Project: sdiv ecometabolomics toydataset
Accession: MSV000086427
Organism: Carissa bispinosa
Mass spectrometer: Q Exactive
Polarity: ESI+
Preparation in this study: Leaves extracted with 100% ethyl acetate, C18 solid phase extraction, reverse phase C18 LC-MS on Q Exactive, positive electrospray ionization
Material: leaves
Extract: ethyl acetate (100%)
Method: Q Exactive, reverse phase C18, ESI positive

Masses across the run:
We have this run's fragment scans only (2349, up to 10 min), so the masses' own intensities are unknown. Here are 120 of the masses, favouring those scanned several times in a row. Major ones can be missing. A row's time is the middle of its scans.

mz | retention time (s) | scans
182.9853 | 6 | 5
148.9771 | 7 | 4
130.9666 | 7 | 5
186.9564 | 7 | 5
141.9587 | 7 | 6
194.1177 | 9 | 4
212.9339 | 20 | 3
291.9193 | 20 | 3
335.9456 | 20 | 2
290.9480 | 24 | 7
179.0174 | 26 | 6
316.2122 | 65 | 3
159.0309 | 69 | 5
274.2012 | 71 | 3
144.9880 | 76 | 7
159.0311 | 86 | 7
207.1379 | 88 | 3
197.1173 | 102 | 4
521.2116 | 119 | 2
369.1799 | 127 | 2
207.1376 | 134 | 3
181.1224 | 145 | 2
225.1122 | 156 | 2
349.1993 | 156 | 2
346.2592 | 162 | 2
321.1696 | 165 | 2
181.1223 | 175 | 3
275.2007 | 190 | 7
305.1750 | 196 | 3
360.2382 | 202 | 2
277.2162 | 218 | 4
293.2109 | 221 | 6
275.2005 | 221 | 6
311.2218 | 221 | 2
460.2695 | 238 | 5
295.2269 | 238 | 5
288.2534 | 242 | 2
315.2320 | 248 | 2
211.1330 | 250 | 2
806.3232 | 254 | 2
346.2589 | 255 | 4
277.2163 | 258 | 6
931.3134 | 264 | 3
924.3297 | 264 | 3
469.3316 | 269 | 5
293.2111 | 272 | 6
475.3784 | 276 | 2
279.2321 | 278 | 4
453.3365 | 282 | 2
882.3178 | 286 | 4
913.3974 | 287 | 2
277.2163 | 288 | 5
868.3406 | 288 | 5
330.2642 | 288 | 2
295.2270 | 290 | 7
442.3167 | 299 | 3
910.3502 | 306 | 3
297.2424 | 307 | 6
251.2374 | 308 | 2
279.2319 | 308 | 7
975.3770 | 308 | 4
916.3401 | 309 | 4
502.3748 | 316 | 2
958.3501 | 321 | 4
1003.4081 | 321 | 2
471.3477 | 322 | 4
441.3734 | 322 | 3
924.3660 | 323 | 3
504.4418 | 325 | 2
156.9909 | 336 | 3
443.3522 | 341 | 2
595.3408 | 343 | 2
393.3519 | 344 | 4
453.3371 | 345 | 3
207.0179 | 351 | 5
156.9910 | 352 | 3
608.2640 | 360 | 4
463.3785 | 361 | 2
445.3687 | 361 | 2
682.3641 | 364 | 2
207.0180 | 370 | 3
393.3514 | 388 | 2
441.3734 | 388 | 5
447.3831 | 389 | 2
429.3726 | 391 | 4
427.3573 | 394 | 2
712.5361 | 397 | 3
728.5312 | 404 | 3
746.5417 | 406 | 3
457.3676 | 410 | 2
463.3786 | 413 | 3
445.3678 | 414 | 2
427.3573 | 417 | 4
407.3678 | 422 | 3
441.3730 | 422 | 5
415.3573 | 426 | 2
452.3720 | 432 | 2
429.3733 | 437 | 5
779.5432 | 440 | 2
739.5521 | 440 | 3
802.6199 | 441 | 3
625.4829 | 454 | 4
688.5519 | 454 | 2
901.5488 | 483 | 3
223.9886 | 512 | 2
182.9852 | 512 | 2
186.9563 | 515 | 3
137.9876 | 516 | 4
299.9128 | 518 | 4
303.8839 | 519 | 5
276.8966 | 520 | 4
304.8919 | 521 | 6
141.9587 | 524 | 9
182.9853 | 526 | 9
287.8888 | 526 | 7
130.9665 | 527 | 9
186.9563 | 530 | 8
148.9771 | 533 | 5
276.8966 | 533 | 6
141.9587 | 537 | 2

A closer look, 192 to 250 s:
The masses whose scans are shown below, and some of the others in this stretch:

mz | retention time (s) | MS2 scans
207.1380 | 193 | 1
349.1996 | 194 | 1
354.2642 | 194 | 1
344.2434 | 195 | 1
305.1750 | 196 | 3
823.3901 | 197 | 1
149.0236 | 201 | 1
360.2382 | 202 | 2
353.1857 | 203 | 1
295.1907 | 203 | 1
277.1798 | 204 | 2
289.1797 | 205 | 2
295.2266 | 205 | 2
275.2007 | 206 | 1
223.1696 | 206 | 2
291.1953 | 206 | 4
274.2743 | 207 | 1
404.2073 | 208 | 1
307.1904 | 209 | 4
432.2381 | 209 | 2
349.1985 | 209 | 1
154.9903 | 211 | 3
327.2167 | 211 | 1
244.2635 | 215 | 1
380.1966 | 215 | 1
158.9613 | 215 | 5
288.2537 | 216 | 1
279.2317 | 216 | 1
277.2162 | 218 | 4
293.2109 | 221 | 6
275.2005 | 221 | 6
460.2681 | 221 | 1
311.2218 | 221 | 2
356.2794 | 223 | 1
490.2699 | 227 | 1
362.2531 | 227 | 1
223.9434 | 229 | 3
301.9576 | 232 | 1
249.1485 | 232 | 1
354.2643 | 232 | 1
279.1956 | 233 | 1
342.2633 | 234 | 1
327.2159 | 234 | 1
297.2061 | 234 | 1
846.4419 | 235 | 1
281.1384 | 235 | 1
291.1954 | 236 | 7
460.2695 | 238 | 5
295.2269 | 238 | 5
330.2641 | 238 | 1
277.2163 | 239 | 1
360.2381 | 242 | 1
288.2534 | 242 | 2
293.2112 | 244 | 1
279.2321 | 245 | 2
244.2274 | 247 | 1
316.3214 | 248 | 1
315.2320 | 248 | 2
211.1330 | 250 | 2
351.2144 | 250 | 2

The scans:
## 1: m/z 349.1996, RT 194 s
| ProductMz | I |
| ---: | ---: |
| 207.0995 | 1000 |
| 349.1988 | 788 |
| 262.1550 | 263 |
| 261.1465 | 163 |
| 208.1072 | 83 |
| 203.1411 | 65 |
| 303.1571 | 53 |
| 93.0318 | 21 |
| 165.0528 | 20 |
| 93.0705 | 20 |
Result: Likely formula C18H30O5 ([M+Na]+, ion C18H30NaO5+).
Assigned peaks:
- 203.1411 C12H20NaO+
- 207.0995 C10H16NaO3+
- 261.1465 C14H22NaO3+ (C4H8O2 lost)
- 303.1571 C16H24NaO4+ (C2H6O lost)
- 349.1988 precursor

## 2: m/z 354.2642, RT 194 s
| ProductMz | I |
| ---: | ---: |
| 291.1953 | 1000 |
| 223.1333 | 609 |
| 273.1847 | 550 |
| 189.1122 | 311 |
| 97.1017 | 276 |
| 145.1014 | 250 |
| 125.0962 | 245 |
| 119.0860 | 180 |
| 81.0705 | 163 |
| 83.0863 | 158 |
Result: Composition C20H36NO4+; not identified further.
Assigned peaks:
- 81.0705 C6H9+
- 83.0863 C6H11+
- 97.1017 C7H13+
- 119.0860 C9H11+
- 125.0962 C8H13O+
- 145.1014 C11H13+
- 189.1122 C9H17O4+
- 223.1333 C13H19O3+
- 273.1847 C18H25O2+
- 291.1953 C18H27O3+

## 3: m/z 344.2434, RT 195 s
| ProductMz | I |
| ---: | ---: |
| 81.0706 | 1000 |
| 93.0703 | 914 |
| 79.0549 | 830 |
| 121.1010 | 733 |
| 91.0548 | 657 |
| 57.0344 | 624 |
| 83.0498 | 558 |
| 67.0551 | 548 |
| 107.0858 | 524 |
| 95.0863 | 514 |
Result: Comes out with scan 1, and together they fit one molecule, C18H30O5, as [M+Na]+ there and [M+NH4]+ here. So this ion is probably C18H34NO5+.
Assigned peaks:
- 57.0344 C3H5O+
- 67.0551 C5H7+
- 79.0549 C6H7+
- 81.0706 C6H9+
- 83.0498 C5H7O+
- 91.0548 C7H7+
- 93.0703 C7H9+
- 95.0863 C7H11+
- 107.0858 C8H11+
- 121.1010 C9H13+

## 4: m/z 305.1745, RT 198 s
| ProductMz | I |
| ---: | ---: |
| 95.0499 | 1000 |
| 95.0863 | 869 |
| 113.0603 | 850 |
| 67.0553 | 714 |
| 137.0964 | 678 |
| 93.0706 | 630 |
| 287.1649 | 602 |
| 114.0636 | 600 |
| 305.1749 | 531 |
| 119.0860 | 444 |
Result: Composition C18H25O4+; not identified further.
Assigned peaks:
- 67.0553 C5H7+
- 93.0706 C7H9+
- 95.0499 C6H7O+
- 95.0863 C7H11+
- 113.0603 C6H9O2+
- 119.0860 C9H11+
- 137.0964 C9H13O+
- 287.1649 C18H23O3+ (H2O lost)
- 305.1749 precursor

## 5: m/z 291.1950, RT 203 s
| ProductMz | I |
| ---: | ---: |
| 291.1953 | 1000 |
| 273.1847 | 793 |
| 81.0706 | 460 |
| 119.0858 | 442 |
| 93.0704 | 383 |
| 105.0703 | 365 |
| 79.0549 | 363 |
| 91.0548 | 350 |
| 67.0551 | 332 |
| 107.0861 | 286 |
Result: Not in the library, but it fragments like FA 18:4;O offset by -2.0157 = -H2. That gives C18H26O3 ([M+H]+). Reads as two fewer hydrogens (one more ring or double bond). The formula is firmer than the structure.
Assigned peaks:
- 67.0551 C5H7+
- 79.0549 C6H7+
- 81.0706 C6H9+
- 91.0548 C7H7+
- 93.0704 C7H9+
- 105.0703 C8H9+
- 107.0861 C8H11+
- 119.0858 C9H11+
- 273.1847 C18H25O2+ (H2O lost)
- 291.1953 precursor

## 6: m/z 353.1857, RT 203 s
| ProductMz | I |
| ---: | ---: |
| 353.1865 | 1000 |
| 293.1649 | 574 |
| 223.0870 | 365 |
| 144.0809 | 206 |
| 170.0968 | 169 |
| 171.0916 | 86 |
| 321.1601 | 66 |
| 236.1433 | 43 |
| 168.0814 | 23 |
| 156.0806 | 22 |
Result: [M+H]+ of C21H24N2O3; a weak lead is 3-oxo-coronaridine, CCC1CC2CC3(C(=O)OC)c4[nH]c5ccccc5c4CCN(C2=O)C13 or something close to it.
Possible structures for C21H24N2O3 [M+H]+ (probability):
- 3-oxo-coronaridine, CCC1CC2CC3(C(=O)OC)c4[nH]c5ccccc5c4CCN(C2=O)C13, p=0.39
- C=C(CC)CC1CC2(C(=O)OC)c3[nH]c4ccccc4c3CCN2C1=O, p=0.06
- other, p=0.55
Assigned peaks:
- 144.0809 C10H10N+
- 168.0814 C12H10N+
- 170.0968 C12H12N+
- 171.0916 C11H11N2+
- 223.0870 C14H11N2O+
- 236.1433 C17H18N+
- 293.1649 C19H21N2O+ (C2H4O2 lost)
- 321.1601 C20H21N2O2+ (CH4O lost)
- 353.1865 precursor

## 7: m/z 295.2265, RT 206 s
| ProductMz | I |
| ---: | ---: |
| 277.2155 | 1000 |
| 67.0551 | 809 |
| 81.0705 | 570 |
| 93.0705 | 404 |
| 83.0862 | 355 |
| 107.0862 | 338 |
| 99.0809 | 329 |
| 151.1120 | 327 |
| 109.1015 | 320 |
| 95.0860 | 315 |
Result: Composition C18H31O3+; not identified further.
Assigned peaks:
- 67.0551 C5H7+
- 81.0705 C6H9+
- 83.0862 C6H11+
- 93.0705 C7H9+
- 95.0860 C7H11+
- 99.0809 C6H11O+
- 107.0862 C8H11+
- 109.1015 C8H13+
- 151.1120 C10H15O+

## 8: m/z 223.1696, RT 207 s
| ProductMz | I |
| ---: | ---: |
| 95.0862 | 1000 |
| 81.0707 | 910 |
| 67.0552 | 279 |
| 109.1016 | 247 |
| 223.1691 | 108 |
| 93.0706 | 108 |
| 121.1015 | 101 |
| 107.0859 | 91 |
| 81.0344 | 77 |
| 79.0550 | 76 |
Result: Composition C14H23O2+; not identified further.
Assigned peaks:
- 67.0552 C5H7+
- 79.0550 C6H7+
- 81.0344 C5H5O+
- 81.0707 C6H9+
- 93.0706 C7H9+
- 95.0862 C7H11+
- 107.0859 C8H11+
- 109.1016 C8H13+
- 121.1015 C9H13+
- 223.1691 precursor

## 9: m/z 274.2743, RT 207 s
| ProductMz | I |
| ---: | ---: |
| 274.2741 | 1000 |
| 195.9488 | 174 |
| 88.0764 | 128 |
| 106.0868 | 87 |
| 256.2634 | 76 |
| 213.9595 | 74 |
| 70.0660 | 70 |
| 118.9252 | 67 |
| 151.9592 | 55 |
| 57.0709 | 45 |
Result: Composition C16H36NO2+; not identified further.

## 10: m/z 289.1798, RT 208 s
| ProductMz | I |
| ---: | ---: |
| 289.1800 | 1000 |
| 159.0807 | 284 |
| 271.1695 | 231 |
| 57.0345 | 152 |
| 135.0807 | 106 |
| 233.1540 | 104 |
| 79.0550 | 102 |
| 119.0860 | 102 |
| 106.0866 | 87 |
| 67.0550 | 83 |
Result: Composition C18H25O3+; not identified further.
Assigned peaks:
- 57.0345 C3H5O+
- 67.0550 C5H7+
- 79.0550 C6H7+
- 119.0860 C9H11+
- 135.0807 C9H11O+
- 159.0807 C11H11O+
- 233.1540 C15H21O2+ (C3H4O lost)
- 271.1695 C18H23O2+ (H2O lost)
- 289.1800 precursor

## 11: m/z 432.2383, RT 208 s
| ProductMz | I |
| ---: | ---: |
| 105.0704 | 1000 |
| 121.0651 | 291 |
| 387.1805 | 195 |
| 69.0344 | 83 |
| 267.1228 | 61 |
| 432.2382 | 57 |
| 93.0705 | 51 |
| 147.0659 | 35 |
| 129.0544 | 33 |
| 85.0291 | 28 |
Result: Ion formula probably C24H34NO6+.
Assigned peaks:
- 69.0344 C4H5O+
- 93.0705 C7H9+
- 105.0704 C8H9+
- 121.0651 C8H9O+
- 267.1228 C14H19O5+
- 387.1805 C22H27O6+ (C2H7N lost)
- 432.2382 precursor

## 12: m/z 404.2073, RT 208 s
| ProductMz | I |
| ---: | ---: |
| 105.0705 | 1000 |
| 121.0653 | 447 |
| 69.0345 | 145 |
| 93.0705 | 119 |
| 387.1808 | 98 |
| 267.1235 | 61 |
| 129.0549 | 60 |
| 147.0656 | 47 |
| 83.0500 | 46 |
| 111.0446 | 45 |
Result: Likely formula C22H26O6 ([M+NH4]+, ion C22H30NO6+).
Possible structures for C22H26O6 [M+NH4]+ (probability):
- Cc1ccc(C2OC3COC(c4ccc(C)cc4)OC3C(C(O)CO)O2)cc1, p=0.47
- Cc1ccc(C2OCC(C(O)C(O)C3COC(c4ccc(C)cc4)O3)O2)cc1, p=0.09
- Cc1ccccc1C1OC2COC(c3ccccc3C)OC2C(C(O)CO)O1, p=0.04
- Cc1ccc(C2OCC(C3OC(c4ccc(C)cc4)OC3C(O)CO)O2)cc1, p=0.03
- other, p=0.37
Assigned peaks:
- 69.0345 C4H5O+
- 83.0500 C5H7O+
- 93.0705 C7H9+
- 105.0705 C8H9+
- 111.0446 C6H7O2+
- 121.0653 C8H9O+
- 129.0549 C6H9O3+
- 147.0656 C6H11O4+
- 267.1235 C14H19O5+
- 387.1808 C22H27O6+ (NH3 lost)

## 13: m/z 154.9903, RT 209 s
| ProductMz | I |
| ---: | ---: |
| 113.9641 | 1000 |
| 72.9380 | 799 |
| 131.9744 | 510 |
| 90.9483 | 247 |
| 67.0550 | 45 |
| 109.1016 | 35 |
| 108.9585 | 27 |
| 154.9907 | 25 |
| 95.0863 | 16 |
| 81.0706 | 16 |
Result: Reads as inorganic or metal-containing ion.

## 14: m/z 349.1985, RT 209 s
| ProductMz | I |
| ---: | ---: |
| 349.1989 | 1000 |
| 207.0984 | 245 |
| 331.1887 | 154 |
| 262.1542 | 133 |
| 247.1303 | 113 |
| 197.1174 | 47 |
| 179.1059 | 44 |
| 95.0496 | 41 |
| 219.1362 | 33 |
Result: Likely formula C18H30O5 ([M+Na]+, ion C18H30NaO5+). This scan alone may not settle the call.
Assigned peaks:
- 95.0496 C6H7O+
- 179.1059 C9H16NaO2+
- 197.1174 C11H17O3+
- 219.1362 C12H20NaO2+
- 247.1303 C13H20NaO3+
- 331.1887 C18H28NaO4+ (H2O lost)
- 349.1989 precursor

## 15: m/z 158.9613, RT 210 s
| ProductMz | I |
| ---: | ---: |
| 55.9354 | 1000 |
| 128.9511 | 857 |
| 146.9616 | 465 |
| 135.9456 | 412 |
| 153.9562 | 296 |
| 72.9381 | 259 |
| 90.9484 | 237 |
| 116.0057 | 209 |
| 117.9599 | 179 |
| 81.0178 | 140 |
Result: Reads as salt cluster ion.

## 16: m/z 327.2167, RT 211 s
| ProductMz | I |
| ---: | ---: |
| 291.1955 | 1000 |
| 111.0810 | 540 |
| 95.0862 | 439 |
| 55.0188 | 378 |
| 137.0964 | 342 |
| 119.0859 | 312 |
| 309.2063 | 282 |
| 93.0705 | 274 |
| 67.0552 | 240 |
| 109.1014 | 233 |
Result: Comes out with scan 14, and together they fit one molecule, C18H30O5, as [M+Na]+ there and [M+H]+ here. The ion is then C18H31O5+.
Assigned peaks:
- 55.0188 C3H3O+
- 67.0552 C5H7+
- 93.0705 C7H9+
- 95.0862 C7H11+
- 109.1014 C8H13+
- 111.0810 C7H11O+
- 119.0859 C9H11+
- 137.0964 C9H13O+
- 291.1955 C18H27O3+ (2 H2O lost)
- 309.2063 C18H29O4+ (H2O lost)

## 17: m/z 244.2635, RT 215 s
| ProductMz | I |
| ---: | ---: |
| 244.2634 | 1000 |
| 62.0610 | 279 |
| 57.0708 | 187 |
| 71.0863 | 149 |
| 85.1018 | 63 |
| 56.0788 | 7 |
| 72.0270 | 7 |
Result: Likely formula C15H33NO ([M+H]+, ion C15H34NO+).
Possible structures for C15H33NO [M+H]+ (probability):
- 2-(tridecan-2-ylamino)ethanol, CCCCCCCCCCCC(C)NCCO, p=0.16
- other, p=0.84
Assigned peaks:
- 57.0708 C4H9+
- 62.0610 C2H8NO+
- 71.0863 C5H11+
- 85.1018 C6H13+
- 244.2634 precursor

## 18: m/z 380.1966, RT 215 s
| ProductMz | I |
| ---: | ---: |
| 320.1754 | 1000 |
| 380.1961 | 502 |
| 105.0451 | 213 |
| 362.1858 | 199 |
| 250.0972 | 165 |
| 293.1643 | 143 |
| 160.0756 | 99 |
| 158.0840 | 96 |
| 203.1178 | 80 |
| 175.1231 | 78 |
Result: Ion formula probably C22H26N3O3+.

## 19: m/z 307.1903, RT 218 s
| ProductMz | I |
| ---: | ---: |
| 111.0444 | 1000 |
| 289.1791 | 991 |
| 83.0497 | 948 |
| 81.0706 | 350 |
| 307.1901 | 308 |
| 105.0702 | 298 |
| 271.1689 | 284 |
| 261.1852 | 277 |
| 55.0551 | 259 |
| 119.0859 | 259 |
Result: Tentatively the lipid FA 18:5;O2 (C18H26O4, [M+H]+).
Assigned peaks:
- 55.0551 C4H7+
- 81.0706 C6H9+
- 83.0497 C5H7O+
- 105.0702 C8H9+
- 111.0444 C6H7O2+
- 119.0859 C9H11+
- 261.1852 C17H25O2+ (CH2O2 lost)
- 307.1901 precursor

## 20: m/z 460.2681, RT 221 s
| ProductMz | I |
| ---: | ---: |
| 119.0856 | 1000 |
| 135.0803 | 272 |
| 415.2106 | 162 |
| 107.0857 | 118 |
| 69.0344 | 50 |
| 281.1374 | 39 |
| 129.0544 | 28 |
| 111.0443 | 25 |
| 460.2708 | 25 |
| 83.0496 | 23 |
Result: Losses from the precursor: C2H7N to 415.2106. Fragments with one fitting formula: 119.0856 C9H11+, 107.0857 C8H11+.

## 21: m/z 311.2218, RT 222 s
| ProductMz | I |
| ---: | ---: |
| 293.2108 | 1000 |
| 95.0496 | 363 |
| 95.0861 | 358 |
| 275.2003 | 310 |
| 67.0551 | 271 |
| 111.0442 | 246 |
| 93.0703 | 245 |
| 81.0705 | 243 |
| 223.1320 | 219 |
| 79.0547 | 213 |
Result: Composition C18H31O4+; not identified further.
Assigned peaks:
- 67.0551 C5H7+
- 79.0547 C6H7+
- 81.0705 C6H9+
- 93.0703 C7H9+
- 95.0496 C6H7O+
- 95.0861 C7H11+
- 111.0442 C6H7O2+
- 293.2108 C18H29O3+ (H2O lost)

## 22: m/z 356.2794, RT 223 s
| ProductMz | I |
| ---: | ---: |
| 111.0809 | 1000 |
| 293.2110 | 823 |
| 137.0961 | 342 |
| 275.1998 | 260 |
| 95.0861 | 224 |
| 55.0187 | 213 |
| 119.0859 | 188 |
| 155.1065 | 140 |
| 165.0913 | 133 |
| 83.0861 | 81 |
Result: Composition C20H38NO4+; not identified further.
Assigned peaks:
- 55.0187 C3H3O+
- 83.0861 C6H11+
- 95.0861 C7H11+
- 111.0809 C7H11O+
- 119.0859 C9H11+
- 137.0961 C9H13O+
- 155.1065 C9H15O2+
- 165.0913 C10H13O2+
- 293.2110 C18H29O3+

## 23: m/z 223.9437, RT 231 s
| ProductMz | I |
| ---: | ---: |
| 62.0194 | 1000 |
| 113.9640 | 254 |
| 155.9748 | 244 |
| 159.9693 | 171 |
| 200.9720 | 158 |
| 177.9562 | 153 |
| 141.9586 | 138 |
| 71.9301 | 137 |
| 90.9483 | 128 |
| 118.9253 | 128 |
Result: Reads as inorganic or metal-containing ion.

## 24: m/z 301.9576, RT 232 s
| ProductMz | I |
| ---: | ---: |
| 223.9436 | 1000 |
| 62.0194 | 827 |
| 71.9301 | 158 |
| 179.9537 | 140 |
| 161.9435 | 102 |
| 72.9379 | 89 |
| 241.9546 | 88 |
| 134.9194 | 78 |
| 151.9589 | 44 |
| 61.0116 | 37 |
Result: Reads as inorganic or metal-containing ion.

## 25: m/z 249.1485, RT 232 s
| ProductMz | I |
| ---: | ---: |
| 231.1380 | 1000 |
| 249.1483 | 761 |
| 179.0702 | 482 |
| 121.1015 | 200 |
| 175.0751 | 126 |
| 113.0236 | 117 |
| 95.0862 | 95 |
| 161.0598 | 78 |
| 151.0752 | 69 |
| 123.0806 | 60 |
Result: Likely formula C15H20O3 ([M+H]+, ion C15H21O3+).
Assigned peaks:
- 95.0862 C7H11+
- 113.0236 C5H5O3+
- 121.1015 C9H13+
- 123.0806 C8H11O+
- 151.0752 C9H11O2+ (C6H10O lost)
- 161.0598 C10H9O2+ (C5H12O lost)
- 175.0751 C11H11O2+ (C4H10O lost)
- 179.0702 C10H11O3+ (C5H10 lost)
- 231.1380 C15H19O2+ (H2O lost)
- 249.1483 precursor

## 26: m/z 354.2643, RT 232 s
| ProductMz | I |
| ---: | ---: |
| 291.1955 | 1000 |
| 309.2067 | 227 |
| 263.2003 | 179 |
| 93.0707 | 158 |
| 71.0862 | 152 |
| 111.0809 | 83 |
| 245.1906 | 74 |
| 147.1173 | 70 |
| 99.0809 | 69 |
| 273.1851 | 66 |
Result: Composition C20H36NO4+; not identified further.
Assigned peaks:
- 71.0862 C5H11+
- 93.0707 C7H9+
- 99.0809 C6H11O+
- 111.0809 C7H11O+
- 147.1173 C11H15+
- 245.1906 C17H25O+
- 273.1851 C18H25O2+
- 291.1955 C18H27O3+
- 309.2067 C18H29O4+ (C2H7N lost)

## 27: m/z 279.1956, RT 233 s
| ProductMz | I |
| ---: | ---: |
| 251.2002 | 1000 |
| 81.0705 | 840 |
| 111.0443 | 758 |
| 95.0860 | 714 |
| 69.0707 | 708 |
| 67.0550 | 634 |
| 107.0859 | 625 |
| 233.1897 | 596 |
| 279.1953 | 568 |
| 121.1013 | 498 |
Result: Composition C17H27O3+; not identified further.
Assigned peaks:
- 67.0550 C5H7+
- 69.0707 C5H9+
- 81.0705 C6H9+
- 95.0860 C7H11+
- 107.0859 C8H11+
- 111.0443 C6H7O2+
- 121.1013 C9H13+
- 279.1953 precursor

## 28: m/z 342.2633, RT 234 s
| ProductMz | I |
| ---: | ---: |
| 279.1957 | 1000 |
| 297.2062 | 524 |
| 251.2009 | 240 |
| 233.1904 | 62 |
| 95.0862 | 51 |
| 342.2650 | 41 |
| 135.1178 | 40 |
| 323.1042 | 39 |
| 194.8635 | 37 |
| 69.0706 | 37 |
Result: Composition C19H36NO4+; not identified further.
Assigned peaks:
- 95.0862 C7H11+
- 135.1178 C10H15+
- 233.1904 C16H25O+
- 251.2009 C16H27O2+ (C3H9NO2 lost)
- 279.1957 C17H27O3+
- 297.2062 C17H29O4+ (C2H7N lost)
- 342.2650 precursor

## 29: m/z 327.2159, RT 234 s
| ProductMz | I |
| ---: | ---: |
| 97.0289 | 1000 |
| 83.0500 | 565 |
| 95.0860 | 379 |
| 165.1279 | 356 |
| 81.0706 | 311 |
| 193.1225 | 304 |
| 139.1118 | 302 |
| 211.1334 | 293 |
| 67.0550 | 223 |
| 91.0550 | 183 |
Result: Composition C18H31O5+; not identified further.
Assigned peaks:
- 67.0550 C5H7+
- 81.0706 C6H9+
- 83.0500 C5H7O+
- 91.0550 C7H7+
- 95.0860 C7H11+
- 97.0289 C5H5O2+
- 139.1118 C9H15O+
- 165.1279 C11H17O+
- 193.1225 C12H17O2+
- 211.1334 C12H19O3+

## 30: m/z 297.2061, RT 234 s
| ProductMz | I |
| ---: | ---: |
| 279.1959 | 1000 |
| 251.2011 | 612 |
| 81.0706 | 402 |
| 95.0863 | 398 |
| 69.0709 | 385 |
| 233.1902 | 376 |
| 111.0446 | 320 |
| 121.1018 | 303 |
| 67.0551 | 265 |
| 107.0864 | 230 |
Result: Composition C17H29O4+; not identified further.
Assigned peaks:
- 67.0551 C5H7+
- 69.0709 C5H9+
- 81.0706 C6H9+
- 95.0863 C7H11+
- 107.0864 C8H11+
- 111.0446 C6H7O2+
- 121.1018 C9H13+
- 233.1902 C16H25O+ (CH2O2 + H2O lost)
- 251.2011 C16H27O2+ (CH2O2 lost)
- 279.1959 C17H27O3+ (H2O lost)

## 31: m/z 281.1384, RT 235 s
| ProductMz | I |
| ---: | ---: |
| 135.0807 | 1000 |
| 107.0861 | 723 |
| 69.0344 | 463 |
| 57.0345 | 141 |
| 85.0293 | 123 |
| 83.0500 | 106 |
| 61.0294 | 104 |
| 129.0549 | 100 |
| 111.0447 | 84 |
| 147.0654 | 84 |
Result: Composition C15H21O5+; not identified further.
Possible structures for C15H22O6 [M+H-H2O]+ (probability):
- Cc1ccc(C2OC(CO)C(O)C(C(O)CO)O2)cc1C, p=0.27
- Cc1ccc(C2OCC(O)C(C(O)C(O)CO)O2)cc1C, p=0.09
- Cc1ccc(C2OCC(O)C(C(O)C(O)CO)O2)c(C)c1, p=0.07
- other, p=0.57
Assigned peaks:
- 57.0345 C3H5O+
- 61.0294 C2H5O2+
- 69.0344 C4H5O+
- 83.0500 C5H7O+
- 85.0293 C4H5O2+
- 107.0861 C8H11+
- 111.0447 C6H7O2+
- 129.0549 C6H9O3+
- 135.0807 C9H11O+
- 147.0654 C6H11O4+

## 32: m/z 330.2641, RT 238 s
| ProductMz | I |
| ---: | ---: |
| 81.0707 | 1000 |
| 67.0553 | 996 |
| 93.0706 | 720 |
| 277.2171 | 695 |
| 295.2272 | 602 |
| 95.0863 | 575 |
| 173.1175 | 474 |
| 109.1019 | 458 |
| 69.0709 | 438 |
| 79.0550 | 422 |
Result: Likely formula C18H32O4 ([M+NH4]+, ion C18H36NO4+).
Assigned peaks:
- 67.0553 C5H7+
- 69.0709 C5H9+
- 79.0550 C6H7+
- 81.0707 C6H9+
- 93.0706 C7H9+
- 95.0863 C7H11+
- 109.1019 C8H13+
- 173.1175 C9H17O3+
- 277.2171 C18H29O2+ (2 H2O + NH3 lost)
- 295.2272 C18H31O3+ (H2O + NH3 lost)

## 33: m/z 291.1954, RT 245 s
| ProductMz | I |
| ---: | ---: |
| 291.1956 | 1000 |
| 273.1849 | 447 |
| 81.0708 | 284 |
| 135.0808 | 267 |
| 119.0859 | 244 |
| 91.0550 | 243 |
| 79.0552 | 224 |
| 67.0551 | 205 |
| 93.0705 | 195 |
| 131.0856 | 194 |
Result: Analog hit: FA 18:3;O2 | [M+H-H2O]+ | delta -2.0157 | -H2. Ion formula C18H27O3+. The scaffold is a hypothesis.
Assigned peaks:
- 67.0551 C5H7+
- 79.0552 C6H7+
- 81.0708 C6H9+
- 91.0550 C7H7+
- 93.0705 C7H9+
- 119.0859 C9H11+
- 131.0856 C10H11+
- 135.0808 C9H11O+
- 273.1849 C18H25O2+ (H2O lost)
- 291.1956 precursor

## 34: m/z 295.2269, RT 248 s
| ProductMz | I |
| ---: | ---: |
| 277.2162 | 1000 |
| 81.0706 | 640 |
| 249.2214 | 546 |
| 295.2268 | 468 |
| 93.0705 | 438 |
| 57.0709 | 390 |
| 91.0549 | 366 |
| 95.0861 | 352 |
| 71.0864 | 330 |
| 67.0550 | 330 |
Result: Elutes with scan 32, and the two masses fit one molecule, C18H32O4, as [M+NH4]+ there and [M+H-H2O]+ here. So this ion is probably C18H31O3+.
Assigned peaks:
- 57.0709 C4H9+
- 67.0550 C5H7+
- 71.0864 C5H11+
- 81.0706 C6H9+
- 91.0549 C7H7+
- 93.0705 C7H9+
- 95.0861 C7H11+
- 249.2214 C17H29O+ (CH2O2 lost)
- 277.2162 C18H29O2+ (H2O lost)
- 295.2268 precursor

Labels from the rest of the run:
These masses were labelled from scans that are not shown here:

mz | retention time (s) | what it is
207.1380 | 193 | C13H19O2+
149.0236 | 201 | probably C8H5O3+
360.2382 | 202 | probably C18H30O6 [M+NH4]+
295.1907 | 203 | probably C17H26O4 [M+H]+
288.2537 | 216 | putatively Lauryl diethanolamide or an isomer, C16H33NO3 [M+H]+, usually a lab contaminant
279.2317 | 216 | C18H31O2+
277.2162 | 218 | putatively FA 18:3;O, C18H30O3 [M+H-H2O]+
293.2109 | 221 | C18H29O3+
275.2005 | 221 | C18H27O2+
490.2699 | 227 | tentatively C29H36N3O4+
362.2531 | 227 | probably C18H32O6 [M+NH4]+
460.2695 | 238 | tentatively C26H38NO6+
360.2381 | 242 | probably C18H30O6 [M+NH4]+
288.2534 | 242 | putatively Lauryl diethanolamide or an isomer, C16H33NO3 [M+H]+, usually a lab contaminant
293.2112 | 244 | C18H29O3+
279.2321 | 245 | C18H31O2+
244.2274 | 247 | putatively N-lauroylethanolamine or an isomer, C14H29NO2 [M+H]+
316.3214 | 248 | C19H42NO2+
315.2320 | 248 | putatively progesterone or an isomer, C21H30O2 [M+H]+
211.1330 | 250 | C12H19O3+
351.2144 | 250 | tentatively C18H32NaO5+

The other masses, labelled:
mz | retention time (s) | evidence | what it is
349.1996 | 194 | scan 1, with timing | probably [M+Na]+ of the molecule that gives 344.2434 (C18H30O5)
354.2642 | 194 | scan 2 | C20H36NO4+
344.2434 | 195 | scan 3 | probably C18H30O5 [M+NH4]+
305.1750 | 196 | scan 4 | C18H25O4+
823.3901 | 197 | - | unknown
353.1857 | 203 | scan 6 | tentatively 3-oxo-coronaridine or an isomer, C21H24N2O3 [M+H]+
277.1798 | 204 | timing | probably [M+H-H2O]+ of the molecule that gives 295.1907 (C17H26O4)
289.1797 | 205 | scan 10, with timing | probably [M+H-H2O]+ of the molecule that gives 307.1904 (tentatively FA 18:5;O2)
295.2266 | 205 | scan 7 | C18H31O3+
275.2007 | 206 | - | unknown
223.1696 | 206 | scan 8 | C14H23O2+
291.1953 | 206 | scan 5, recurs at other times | probably C18H26O3 [M+H]+ (perhaps background, or a peak's tail)
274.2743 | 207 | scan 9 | probably C16H36NO2+
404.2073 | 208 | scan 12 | probably C22H26O6 [M+NH4]+
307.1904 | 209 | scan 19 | tentatively FA 18:5;O2, C18H26O4 [M+H]+
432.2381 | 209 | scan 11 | tentatively C24H34NO6+
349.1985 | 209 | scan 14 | probably C18H30O5 [M+Na]+
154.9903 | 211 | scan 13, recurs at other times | probably an inorganic or metal-containing ion (perhaps background, or a peak's tail)
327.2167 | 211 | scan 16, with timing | probably [M+H]+ of the molecule that gives 349.1985 (C18H30O5)
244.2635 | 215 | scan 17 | probably C15H33NO [M+H]+
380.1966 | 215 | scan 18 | tentatively C22H26N3O3+
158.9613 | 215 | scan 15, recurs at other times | probably a salt cluster ion (perhaps background, or a peak's tail)
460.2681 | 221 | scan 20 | unknown
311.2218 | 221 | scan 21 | C18H31O4+
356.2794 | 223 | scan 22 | C20H38NO4+
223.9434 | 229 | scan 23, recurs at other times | probably an inorganic or metal-containing ion (perhaps background, or a peak's tail)
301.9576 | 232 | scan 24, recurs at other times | probably an inorganic or metal-containing ion (perhaps background, or a peak's tail)
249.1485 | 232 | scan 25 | probably C15H20O3 [M+H]+
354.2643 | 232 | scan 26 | C20H36NO4+
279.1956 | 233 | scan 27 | C17H27O3+
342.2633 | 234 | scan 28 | C19H36NO4+
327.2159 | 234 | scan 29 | C18H31O5+
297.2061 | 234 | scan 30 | C17H29O4+
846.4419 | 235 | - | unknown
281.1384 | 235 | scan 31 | C15H21O5+
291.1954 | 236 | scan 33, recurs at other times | C18H27O3+ (perhaps background, or a peak's tail)
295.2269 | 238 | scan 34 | probably C18H30O3 [M+H]+
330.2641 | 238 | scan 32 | probably C18H32O4 [M+NH4]+
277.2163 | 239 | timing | probably [M+H-H2O]+ of the molecule that gives 295.2269 (C18H30O3)

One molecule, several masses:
- At 195 s, 2 masses probably come from one molecule, C18H30O5: 344.2434 [M+NH4]+ and 349.1996 [M+Na]+.
- At 203 s, 2 masses probably come from one molecule, C17H26O4: 295.1907 [M+H]+ and 277.1798 [M+H-H2O]+.
- At 209 s, 2 masses probably come from one molecule, tentatively FA 18:5;O2 (C18H26O4): 307.1904 [M+H]+ and 289.1797 [M+H-H2O]+.
- At 209 s, 2 masses probably come from one molecule, C18H30O5: 349.1985 [M+Na]+ and 327.2167 [M+H]+.
- At 238 s, 2 masses probably come from one molecule, C18H30O3: 295.2269 [M+H]+ and 277.2163 [M+H-H2O]+.